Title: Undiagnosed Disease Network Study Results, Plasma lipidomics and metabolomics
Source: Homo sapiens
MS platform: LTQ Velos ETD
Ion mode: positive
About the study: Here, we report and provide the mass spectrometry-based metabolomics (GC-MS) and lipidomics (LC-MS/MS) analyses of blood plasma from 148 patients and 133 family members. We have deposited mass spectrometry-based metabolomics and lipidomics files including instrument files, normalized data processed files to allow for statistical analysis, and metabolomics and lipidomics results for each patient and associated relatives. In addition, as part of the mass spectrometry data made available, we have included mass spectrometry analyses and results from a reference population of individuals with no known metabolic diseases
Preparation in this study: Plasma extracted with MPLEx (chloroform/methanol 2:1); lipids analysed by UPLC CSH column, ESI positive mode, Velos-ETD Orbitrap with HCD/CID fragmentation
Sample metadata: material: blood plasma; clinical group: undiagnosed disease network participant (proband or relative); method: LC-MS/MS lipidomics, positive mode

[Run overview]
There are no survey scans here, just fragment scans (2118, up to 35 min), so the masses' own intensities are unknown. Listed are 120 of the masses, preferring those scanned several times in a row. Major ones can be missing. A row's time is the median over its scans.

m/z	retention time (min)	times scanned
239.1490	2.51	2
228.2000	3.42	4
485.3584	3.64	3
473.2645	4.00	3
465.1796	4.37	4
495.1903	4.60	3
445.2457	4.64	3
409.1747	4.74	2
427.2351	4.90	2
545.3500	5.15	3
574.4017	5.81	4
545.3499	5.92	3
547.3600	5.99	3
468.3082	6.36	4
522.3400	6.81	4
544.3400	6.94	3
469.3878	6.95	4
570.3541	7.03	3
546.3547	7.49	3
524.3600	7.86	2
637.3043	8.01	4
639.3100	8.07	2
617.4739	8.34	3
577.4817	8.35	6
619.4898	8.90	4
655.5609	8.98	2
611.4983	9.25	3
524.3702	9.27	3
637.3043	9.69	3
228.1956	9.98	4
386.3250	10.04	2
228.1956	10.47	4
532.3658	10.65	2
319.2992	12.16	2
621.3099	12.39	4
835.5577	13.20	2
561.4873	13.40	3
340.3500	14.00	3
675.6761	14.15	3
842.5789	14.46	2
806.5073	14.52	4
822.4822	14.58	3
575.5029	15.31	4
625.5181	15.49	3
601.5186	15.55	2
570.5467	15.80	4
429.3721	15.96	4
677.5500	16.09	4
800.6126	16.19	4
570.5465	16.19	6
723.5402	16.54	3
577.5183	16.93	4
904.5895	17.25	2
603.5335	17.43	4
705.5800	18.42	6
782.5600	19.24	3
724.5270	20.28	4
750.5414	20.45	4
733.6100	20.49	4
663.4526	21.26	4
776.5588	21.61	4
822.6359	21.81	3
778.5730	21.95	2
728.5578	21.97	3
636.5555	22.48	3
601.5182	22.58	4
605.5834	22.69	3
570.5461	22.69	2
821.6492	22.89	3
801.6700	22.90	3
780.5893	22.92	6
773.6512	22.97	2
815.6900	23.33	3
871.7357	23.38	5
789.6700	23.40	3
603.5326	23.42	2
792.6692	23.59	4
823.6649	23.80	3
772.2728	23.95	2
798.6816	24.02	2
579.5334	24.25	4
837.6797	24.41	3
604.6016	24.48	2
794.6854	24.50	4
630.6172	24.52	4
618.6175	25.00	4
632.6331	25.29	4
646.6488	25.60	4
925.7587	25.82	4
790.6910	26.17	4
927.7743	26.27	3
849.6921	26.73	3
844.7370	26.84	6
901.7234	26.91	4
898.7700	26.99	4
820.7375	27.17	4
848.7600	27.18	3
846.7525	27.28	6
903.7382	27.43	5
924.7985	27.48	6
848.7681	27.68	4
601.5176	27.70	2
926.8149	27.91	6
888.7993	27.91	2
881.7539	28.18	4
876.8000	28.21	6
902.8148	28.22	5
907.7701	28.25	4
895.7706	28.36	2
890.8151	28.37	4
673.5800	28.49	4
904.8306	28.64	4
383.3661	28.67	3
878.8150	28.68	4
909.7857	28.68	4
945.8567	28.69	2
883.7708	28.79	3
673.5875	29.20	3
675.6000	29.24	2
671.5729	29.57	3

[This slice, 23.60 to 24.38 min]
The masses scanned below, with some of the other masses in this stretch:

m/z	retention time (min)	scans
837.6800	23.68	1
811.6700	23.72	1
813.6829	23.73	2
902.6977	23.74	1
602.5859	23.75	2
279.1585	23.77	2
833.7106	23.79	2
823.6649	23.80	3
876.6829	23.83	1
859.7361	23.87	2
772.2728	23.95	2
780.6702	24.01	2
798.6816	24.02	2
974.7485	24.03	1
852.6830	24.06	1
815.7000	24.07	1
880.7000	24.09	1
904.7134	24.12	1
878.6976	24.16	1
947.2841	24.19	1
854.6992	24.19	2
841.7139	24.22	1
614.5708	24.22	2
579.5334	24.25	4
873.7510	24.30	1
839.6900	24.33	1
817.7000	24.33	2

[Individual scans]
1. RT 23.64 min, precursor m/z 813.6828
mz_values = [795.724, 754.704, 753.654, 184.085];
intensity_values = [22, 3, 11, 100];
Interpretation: Ion formula probably C47H94N2O6P+. Confidence 0.70.
Annotated peaks: 753.654: C46H90O5P+ (CH4N2O lost)

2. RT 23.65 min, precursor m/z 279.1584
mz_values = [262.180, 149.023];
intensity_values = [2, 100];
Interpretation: C16H23O4+; most likely C16H22O4 as [M+H]+. No structure assigned. Confidence 0.77.
Possible structures for C16H22O4 [M+H]+ (probability): Dibutyl phthalate, CCCCOC(=O)c1ccccc1C(=O)OCCCC 0.27 | Diisobutyl phthalate, CC(C)COC(=O)c1ccccc1C(=O)OCC(C)C 0.07 | Octyl hydrogen phthalate, CCCCCCCCOC(=O)c1ccccc1C(=O)O 0.07 | something else 0.59
Annotated peaks: 149.023: C8H5O3+

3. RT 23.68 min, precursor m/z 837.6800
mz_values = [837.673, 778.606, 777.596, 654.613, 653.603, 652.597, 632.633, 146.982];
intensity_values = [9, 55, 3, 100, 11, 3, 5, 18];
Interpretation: Probably SM 42:1;O2, C47H95N2O6P, as [M+Na]+. Confidence 0.87.
Annotated peaks: 837.673: C47H95N2NaO6P+ precursor | 778.606: C44H86NNaO6P+ (C3H9N lost) | 654.613: C42H81NNaO2+ | 146.982: C2H5NaO4P+

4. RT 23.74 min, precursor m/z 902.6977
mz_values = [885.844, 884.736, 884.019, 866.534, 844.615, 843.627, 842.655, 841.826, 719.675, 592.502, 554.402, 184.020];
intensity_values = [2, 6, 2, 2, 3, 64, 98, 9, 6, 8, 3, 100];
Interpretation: Ion formula probably C54H97NO7P+. This scan alone may not settle the call. Confidence 0.79.
Annotated peaks: 843.627: C51H88O7P+ (C3H9N lost) | 842.655: C52H91O6P+•

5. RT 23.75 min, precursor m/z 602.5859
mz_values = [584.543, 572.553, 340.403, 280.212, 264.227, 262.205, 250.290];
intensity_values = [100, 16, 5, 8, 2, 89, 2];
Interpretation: Ion formula C40H76NO2+; adduct and structure open. This scan alone may not settle the call. Some main peaks are unassigned, so the spectrum may be mixed.

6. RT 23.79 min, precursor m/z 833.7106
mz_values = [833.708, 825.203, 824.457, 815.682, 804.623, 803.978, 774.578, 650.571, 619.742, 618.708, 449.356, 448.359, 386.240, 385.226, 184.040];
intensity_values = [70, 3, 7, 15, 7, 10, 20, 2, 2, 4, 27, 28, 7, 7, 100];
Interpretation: Ion formula probably C47H98N2O7P+. This scan alone may not settle the call.

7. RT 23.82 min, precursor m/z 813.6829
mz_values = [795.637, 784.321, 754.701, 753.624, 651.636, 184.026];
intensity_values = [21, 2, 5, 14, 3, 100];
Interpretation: Ion formula probably C47H94N2O6P+. This scan alone may not settle the call.

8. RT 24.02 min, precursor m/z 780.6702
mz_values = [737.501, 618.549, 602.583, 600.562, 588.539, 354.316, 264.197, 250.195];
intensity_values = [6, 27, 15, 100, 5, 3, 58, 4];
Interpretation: Ion formula C47H90NO7+; adduct and structure open. This scan alone may not settle the call.

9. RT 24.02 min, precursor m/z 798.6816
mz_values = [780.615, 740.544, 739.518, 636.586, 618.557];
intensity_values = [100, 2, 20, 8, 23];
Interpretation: Ion formula probably C47H92NO8+. This scan alone may not settle the call. Some main peaks are unassigned, so the spectrum may be mixed.

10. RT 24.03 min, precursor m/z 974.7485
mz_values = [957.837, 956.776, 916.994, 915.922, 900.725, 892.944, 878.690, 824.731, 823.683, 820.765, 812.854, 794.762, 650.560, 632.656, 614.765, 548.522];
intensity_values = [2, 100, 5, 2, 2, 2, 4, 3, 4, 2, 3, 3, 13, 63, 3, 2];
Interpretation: Ion formula probably C54H104NO13+. This scan alone may not settle the call. Some main peaks are unassigned, so the spectrum may be mixed.

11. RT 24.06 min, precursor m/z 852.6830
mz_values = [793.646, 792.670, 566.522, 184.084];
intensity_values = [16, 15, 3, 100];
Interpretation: Ion formula probably C50H95NO7P+. This scan alone may not settle the call.

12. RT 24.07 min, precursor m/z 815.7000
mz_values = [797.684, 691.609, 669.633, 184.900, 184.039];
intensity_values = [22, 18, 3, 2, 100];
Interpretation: Ion formula probably C47H96N2O6P+.

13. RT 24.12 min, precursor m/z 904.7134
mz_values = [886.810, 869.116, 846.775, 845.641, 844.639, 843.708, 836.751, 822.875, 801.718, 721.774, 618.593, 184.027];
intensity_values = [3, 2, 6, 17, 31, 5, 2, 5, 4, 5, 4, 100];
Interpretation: Ion formula probably C54H99NO7P+. This scan alone may not settle the call.

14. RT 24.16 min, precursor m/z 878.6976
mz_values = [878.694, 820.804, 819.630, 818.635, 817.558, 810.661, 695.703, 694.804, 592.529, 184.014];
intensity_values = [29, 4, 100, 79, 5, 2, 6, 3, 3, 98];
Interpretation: Ion formula probably C52H97NO7P+. This scan alone may not settle the call.

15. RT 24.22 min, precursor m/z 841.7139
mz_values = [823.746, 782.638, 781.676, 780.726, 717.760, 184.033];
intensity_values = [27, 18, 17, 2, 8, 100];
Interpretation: Ion formula probably C49H98N2O6P+. This scan alone may not settle the call.

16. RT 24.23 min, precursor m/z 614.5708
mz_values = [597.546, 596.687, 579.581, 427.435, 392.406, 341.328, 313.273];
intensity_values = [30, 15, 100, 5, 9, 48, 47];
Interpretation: Ion formula C37H76NO5+; adduct and structure open. Confidence 0.97.
Annotated peaks: 597.546: C37H73O5+ (NH3 lost) | 313.273: C19H37O3+

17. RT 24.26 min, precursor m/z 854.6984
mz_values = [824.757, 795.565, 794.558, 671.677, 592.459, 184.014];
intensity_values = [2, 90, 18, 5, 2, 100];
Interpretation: Ion formula probably C50H97NO7P+. This scan alone may not settle the call. Some main peaks are unassigned, so the spectrum may be mixed.

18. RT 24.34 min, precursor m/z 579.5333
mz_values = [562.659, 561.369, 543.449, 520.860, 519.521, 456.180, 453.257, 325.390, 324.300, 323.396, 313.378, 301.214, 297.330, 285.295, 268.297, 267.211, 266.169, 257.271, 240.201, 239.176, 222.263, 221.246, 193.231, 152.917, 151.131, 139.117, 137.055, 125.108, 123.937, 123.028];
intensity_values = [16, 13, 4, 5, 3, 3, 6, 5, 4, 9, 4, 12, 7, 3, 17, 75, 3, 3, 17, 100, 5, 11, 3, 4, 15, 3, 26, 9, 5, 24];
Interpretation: Ion formula C37H71O4+; adduct and structure open. This scan alone may not settle the call.

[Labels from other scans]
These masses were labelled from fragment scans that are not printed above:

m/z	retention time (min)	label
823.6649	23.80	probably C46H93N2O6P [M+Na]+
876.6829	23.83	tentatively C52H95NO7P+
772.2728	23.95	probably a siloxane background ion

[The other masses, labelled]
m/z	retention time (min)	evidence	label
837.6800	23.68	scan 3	likely SM 42:1;O2, C47H95N2O6P [M+Na]+
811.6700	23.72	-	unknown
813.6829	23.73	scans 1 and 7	tentatively C47H94N2O6P+
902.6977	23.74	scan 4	tentatively C54H97NO7P+
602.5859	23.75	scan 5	probably C40H76NO2+ (the spectrum may be mixed)
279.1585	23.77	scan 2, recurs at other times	probably C16H22O4 [M+H]+ (perhaps background, or a peak's tail)
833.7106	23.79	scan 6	tentatively C47H98N2O7P+
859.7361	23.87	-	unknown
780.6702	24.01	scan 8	probably C47H90NO7+
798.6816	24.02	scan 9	tentatively C47H92NO8+ (the spectrum may be mixed)
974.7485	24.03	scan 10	tentatively C54H104NO13+ (the spectrum may be mixed)
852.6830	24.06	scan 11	tentatively C50H95NO7P+
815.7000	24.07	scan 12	tentatively C47H96N2O6P+
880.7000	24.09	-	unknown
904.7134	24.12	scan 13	tentatively C54H99NO7P+
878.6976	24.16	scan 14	tentatively C52H97NO7P+
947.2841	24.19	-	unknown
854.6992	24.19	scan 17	tentatively C50H97NO7P+ (the spectrum may be mixed)
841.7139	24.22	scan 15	tentatively C49H98N2O6P+
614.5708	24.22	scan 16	C37H76NO5+
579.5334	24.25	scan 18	probably C37H71O4+
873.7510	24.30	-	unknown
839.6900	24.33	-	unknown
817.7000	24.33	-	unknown